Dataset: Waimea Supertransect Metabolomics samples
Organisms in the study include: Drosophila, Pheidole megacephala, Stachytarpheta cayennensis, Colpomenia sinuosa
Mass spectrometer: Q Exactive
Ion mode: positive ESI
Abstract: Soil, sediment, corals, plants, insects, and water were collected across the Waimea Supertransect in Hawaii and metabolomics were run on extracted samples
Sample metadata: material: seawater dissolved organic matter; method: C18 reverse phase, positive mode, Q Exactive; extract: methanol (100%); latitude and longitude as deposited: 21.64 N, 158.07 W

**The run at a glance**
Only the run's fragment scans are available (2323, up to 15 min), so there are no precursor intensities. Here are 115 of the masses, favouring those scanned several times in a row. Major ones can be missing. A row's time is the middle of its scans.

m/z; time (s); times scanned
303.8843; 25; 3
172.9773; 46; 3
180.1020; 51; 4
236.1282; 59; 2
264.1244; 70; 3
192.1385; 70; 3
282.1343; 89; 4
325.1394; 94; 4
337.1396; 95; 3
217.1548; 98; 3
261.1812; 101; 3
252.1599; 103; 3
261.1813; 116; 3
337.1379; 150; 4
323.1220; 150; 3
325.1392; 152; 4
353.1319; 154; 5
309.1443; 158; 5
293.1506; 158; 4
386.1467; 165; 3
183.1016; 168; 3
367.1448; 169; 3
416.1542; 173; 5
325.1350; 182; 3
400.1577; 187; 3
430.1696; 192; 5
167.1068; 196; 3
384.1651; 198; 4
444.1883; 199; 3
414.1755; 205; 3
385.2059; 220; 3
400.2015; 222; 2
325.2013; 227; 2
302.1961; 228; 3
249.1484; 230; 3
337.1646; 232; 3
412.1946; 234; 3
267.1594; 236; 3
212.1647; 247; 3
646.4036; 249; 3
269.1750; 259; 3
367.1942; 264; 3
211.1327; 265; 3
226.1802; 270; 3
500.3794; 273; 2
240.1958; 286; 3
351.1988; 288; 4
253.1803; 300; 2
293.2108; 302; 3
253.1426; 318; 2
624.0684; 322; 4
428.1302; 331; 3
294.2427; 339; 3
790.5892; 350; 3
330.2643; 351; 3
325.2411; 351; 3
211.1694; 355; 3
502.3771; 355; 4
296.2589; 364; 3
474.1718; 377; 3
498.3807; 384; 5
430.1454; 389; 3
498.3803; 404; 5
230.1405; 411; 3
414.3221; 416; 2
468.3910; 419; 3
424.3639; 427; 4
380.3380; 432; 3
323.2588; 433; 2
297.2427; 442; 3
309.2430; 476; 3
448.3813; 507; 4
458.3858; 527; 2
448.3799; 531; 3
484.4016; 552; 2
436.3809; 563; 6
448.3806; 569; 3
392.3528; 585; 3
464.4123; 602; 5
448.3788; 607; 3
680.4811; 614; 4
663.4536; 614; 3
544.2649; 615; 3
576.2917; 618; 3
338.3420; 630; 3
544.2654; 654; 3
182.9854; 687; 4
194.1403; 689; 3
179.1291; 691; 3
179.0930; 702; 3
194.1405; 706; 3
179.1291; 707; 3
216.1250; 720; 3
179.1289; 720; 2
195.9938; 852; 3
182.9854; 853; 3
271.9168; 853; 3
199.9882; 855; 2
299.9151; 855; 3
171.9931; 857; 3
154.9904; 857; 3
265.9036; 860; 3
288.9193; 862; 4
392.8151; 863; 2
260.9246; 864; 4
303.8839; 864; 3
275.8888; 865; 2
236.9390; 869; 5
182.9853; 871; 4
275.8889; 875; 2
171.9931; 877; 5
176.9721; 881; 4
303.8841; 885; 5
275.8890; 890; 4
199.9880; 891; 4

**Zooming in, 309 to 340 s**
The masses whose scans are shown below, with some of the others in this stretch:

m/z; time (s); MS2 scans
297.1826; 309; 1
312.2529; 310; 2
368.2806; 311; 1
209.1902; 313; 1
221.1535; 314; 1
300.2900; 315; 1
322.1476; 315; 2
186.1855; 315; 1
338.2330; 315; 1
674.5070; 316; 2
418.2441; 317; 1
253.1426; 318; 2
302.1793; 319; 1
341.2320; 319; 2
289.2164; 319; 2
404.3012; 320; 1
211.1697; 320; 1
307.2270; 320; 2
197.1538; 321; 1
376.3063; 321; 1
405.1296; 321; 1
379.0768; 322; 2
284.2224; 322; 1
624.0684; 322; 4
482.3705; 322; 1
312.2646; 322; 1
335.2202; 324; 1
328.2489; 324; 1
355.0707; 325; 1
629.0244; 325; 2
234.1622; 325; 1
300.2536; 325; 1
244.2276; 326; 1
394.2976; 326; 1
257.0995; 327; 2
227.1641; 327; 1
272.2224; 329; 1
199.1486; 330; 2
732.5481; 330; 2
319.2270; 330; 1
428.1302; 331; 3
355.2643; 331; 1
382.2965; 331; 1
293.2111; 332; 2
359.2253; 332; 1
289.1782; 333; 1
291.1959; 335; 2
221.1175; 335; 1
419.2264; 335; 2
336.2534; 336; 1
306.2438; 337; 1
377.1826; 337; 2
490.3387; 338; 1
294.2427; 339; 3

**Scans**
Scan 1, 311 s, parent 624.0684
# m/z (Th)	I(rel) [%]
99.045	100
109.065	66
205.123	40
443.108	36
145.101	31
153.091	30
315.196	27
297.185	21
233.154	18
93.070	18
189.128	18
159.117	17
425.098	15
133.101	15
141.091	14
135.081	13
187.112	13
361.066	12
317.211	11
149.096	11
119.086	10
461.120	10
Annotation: By mass alone: 159.117 C12H15+, 145.101 C11H13+, 109.065 C7H9O+, 99.045 C5H7O2+, 93.070 C7H9+.

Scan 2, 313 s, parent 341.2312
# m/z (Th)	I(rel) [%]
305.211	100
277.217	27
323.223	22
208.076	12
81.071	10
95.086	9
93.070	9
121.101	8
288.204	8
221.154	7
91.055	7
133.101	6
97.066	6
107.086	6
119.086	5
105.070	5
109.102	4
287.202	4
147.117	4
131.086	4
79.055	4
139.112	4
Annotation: Assigned product ions: 323.223 C19H31O4+, 305.211 C19H29O3+. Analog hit: FA 18:2;O3 | [M+H-H2O]+ | delta +30.0106 | +CH2O. That gives C19H33O5+. Treat the relationship as a lead only.

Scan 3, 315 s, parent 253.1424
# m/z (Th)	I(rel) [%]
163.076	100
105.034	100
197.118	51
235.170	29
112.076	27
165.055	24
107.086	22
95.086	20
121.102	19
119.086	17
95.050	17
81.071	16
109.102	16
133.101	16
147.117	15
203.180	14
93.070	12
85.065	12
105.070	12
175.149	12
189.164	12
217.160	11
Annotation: Likely formula C14H20O4 ([M+H]+, ion C14H21O4+). (p = 0.96) Class: Benzene and substituted derivatives.

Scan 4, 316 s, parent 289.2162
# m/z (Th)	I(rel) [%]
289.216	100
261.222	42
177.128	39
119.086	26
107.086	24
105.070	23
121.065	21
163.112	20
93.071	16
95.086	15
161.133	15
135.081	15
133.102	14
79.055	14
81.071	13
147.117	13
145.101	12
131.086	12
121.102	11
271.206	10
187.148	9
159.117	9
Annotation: Fragments: 261.222 C18H29O+, 177.128 C12H17O+, 121.065 C8H9O+, 119.086 C9H11+, 107.086 C8H11+, 105.070 C8H9+. Ion formula C19H29O2+; adduct and structure open. (p = 1.00)

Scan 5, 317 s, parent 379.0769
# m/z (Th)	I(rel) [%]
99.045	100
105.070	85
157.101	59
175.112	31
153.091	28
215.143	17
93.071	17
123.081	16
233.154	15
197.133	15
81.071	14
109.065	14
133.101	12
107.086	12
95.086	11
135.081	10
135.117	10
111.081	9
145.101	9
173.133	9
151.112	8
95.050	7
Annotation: Formula candidates: C16H20BrN4O2+, score 0.49. By mass alone: 157.101 C12H13+, 123.081 C8H11O+, 105.070 C8H9+, 99.045 C5H7O2+, 93.071 C7H9+.

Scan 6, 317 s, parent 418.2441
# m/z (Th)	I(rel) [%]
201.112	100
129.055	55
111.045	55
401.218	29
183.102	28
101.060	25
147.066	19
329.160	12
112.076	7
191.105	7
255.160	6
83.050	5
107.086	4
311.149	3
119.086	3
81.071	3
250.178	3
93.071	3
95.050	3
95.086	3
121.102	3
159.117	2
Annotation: Fragment formulas: 401.218 C20H33O8+, 201.112 C10H17O4+, 183.102 C10H15O3+, 129.055 C6H9O3+, 111.045 C6H7O2+, 101.060 C5H9O2+. Ion formula C20H36NO8+; adduct and structure open. (p = 1.00)

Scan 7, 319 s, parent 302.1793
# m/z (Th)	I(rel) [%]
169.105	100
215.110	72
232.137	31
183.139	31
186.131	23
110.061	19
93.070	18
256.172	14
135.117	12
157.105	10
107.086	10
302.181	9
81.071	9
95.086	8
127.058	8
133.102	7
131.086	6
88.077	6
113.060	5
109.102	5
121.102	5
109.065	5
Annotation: Fragments: 215.110 C11H19O2S+, 169.105 C10H17S+. Likely formula C15H27NO3S ([M+H]+, ion C15H28NO3S+). (p = 0.92)

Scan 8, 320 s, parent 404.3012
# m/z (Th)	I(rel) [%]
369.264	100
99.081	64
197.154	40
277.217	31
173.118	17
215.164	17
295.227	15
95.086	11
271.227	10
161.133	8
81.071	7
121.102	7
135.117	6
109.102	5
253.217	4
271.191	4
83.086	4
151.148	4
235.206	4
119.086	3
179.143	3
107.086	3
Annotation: Peaks explained: 369.264 C21H37O5+, 99.081 C6H11O+. [M+NH4]+ of C21H38O6; a weak lead is Tricaproin (C6:0), CCCCCC(=O)OCC(COC(=O)CCCCC)OC(=O)CCCCC or something close to it. (p = 0.52)

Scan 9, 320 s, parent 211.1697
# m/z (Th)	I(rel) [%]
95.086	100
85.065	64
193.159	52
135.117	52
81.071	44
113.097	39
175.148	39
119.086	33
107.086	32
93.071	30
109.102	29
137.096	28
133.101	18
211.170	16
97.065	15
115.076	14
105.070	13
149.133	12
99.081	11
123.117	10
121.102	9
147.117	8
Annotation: Fragments: 193.159 C13H21O+, 95.086 C7H11+, 85.065 C5H9O+. Likely formula C13H22O2 ([M+H]+, ion C13H23O2+). (p = 0.78)

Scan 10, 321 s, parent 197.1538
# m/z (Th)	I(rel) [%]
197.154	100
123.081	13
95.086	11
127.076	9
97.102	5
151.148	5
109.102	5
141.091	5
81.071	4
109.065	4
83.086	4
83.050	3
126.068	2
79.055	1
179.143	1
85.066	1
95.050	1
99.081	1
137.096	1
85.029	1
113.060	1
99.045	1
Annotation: Assigned product ions: 123.081 C8H11O+, 95.086 C7H11+. Ion formula C12H21O2+; adduct and structure open. (p = 1.00)

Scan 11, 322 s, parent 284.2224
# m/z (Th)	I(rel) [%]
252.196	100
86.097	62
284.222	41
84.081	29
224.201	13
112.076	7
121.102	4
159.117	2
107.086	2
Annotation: Assigned product ions: 252.196 C15H26NO2+, 224.201 C14H26NO+, 121.102 C9H13+, 112.076 C6H10NO+, 86.097 C5H12N+, 84.081 C5H10N+. Likely formula C16H29NO3 ([M+H]+, ion C16H30NO3+). (p = 0.94).
Structure candidates for C16H29NO3 [M+H]+, most likely first:
O=C(O)CCCCCCCCCC(=O)N1CCCCC1 (in silico) (0.16)
none of these (0.84)

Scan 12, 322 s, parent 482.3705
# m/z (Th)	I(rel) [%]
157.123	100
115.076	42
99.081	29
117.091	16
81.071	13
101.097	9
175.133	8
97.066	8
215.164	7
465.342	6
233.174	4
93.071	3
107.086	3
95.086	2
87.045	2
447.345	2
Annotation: Fragments: 157.123 C9H17O2+, 117.091 C6H13O2+, 115.076 C6H11O2+, 101.097 C6H13O+, 99.081 C6H11O+, 81.071 C6H9+. Likely formula C24H48O8 ([M+NH4]+, ion C24H52NO8+). (p = 0.98).
Structure candidates for C24H48O8 [M+NH4]+, most likely first:
C=CCOCC(C)OCC(C)OCC(C)OCC(C)OCC(C)OCC(C)OCC(C)O (in silico) (0.16)
1,5,9,13,17,21,25,29-octaoxacyclodotriacontane, C1COCCCOCCCOCCCOCCCOCCCOCCCOCCCOC1 (0.05)
CCC(C)(C)C(=O)OCCCOCCCOCCCOCCCOCCCOCCCO (0.05)
none of these (0.74)

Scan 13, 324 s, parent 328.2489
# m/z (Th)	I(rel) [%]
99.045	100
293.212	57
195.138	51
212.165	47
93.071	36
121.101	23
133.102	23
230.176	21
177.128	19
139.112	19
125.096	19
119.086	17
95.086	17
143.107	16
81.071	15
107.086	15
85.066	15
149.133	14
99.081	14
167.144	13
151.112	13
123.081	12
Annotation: Fragments: 293.212 C18H29O3+, 212.165 C12H22NO2+, 195.138 C12H19O2+, 99.045 C5H7O2+. Ion formula C18H34NO4+; adduct and structure open. (p = 0.99)

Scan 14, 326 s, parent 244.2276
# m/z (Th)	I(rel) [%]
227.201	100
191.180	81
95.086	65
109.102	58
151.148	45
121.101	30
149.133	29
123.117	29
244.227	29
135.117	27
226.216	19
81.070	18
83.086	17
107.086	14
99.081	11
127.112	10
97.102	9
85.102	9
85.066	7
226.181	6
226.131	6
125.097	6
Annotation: Assigned ions: 227.201 C14H27O2+, 191.180 C14H23+, 151.148 C11H19+, 121.101 C9H13+, 109.102 C8H13+, 95.086 C7H11+. Ion formula C14H30NO2+; adduct and structure open. (p = 1.00)

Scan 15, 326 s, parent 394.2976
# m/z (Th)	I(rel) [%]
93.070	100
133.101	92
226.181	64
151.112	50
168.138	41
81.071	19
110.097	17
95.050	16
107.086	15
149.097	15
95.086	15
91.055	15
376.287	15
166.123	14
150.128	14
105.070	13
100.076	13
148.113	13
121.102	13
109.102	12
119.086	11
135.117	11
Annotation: Peaks explained: 226.181 C13H24NO2+, 133.101 C10H13+, 93.070 C7H9+. Ion formula C23H40NO4+; adduct and structure open. (p = 0.97)

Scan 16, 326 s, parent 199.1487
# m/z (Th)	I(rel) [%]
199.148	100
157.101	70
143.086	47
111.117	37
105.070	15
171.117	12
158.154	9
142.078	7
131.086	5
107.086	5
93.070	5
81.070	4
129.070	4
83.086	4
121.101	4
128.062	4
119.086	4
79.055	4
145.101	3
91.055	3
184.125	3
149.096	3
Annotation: Ion formula C15H19+; adduct and structure open. (p = 1.00)

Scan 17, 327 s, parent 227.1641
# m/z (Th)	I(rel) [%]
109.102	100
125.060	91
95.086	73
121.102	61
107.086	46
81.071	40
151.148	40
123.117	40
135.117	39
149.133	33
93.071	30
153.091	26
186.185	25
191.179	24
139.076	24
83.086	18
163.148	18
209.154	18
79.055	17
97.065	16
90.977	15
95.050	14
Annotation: Fragments: 125.060 C7H9O2+, 121.102 C9H13+, 109.102 C8H13+, 95.086 C7H11+. Ion formula C13H23O3+; adduct and structure open. (p = 1.00)

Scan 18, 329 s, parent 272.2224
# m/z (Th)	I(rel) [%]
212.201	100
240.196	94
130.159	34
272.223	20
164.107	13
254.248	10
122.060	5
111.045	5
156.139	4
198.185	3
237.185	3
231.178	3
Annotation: Fragments: 240.196 C14H26NO2+, 212.201 C13H26NO+, 130.159 C8H20N+, 122.060 C7H8NO+. Ion formula C15H30NO3+; adduct and structure open. (p = 1.00)

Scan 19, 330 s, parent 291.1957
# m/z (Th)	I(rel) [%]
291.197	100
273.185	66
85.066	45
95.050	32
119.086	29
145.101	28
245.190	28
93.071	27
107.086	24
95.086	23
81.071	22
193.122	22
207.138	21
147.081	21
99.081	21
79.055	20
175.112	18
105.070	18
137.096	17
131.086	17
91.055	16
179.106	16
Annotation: Peaks explained: 273.185 C18H25O2+, 95.050 C6H7O+, 85.066 C5H9O+. Ion formula C18H27O3+; adduct and structure open. (p = 1.00)

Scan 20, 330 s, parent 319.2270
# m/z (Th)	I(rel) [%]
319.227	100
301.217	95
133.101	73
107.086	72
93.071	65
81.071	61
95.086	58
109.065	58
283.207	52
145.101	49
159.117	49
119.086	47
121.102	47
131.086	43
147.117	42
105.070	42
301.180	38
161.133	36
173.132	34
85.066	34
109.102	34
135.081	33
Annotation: Ion formula C20H31O3+; adduct and structure open. (p = 1.00)

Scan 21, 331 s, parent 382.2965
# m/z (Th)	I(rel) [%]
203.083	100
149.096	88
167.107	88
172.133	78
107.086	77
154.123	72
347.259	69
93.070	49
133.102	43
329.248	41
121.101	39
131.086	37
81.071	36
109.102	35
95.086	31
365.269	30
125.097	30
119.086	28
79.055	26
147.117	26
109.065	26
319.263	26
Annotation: By mass alone: 133.102 C10H13+, 131.086 C10H11+, 121.101 C9H13+, 107.086 C8H11+, 93.070 C7H9+.

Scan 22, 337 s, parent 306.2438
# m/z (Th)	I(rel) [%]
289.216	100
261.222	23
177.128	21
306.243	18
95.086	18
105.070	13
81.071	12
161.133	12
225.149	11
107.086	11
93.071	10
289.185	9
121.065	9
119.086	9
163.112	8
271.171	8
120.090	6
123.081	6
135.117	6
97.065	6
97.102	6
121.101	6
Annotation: Fragment formulas: 261.222 C18H29O+, 177.128 C12H17O+, 105.070 C8H9+, 95.086 C7H11+. Ion formula C19H32NO2+; adduct and structure open.

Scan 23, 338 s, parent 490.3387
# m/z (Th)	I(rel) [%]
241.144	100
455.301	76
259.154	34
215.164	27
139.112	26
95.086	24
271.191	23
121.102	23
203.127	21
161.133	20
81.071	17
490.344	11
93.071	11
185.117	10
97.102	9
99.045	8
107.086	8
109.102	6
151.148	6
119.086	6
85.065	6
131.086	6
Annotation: Formula candidates: C25H48NO8+, score 0.65. Assuming C25H48NO8+: assigned ions: 455.301 C25H43O7+, 259.154 C13H23O5+, 241.144 C13H21O4+, 215.164 C12H23O3+.

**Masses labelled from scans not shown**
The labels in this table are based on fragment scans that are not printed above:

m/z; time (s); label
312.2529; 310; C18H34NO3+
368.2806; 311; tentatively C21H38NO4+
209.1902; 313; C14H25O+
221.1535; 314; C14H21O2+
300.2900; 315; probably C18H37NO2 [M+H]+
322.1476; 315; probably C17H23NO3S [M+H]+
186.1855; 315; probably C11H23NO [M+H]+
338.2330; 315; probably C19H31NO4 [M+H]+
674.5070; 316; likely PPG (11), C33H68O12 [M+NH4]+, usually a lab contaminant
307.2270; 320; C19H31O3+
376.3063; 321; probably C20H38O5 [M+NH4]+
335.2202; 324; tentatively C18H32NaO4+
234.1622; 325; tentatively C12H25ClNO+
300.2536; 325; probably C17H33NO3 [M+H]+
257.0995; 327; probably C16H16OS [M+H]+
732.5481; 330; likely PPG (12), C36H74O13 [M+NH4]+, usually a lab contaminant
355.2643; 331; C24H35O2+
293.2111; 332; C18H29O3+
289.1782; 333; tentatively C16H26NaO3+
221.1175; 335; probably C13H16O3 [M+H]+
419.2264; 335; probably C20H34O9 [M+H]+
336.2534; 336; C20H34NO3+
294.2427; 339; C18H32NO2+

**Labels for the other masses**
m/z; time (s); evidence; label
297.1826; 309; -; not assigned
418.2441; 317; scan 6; C20H36NO8+
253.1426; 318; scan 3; probably C14H20O4 [M+H]+
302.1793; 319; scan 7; probably C15H27NO3S [M+H]+
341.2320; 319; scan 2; C19H33O5+
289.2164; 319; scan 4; C19H29O2+
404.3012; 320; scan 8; tentatively Tricaproin (C6:0) or an isomer, C21H38O6 [M+NH4]+, often an added standard
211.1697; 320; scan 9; probably C13H22O2 [M+H]+
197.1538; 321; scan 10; C12H21O2+
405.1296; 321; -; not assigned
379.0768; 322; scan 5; not assigned
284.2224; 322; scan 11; probably C16H29NO3 [M+H]+
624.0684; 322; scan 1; not assigned
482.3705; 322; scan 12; probably C24H48O8 [M+NH4]+
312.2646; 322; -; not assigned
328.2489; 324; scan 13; C18H34NO4+
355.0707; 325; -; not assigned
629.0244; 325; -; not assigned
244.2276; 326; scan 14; C14H30NO2+
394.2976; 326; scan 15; C23H40NO4+
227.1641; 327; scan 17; C13H23O3+
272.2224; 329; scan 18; C15H30NO3+
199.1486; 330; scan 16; C15H19+
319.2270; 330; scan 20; C20H31O3+
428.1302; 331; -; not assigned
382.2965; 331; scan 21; not assigned
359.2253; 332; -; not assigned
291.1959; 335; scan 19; C18H27O3+
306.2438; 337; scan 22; probably C19H32NO2+
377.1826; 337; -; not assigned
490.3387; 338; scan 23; not assigned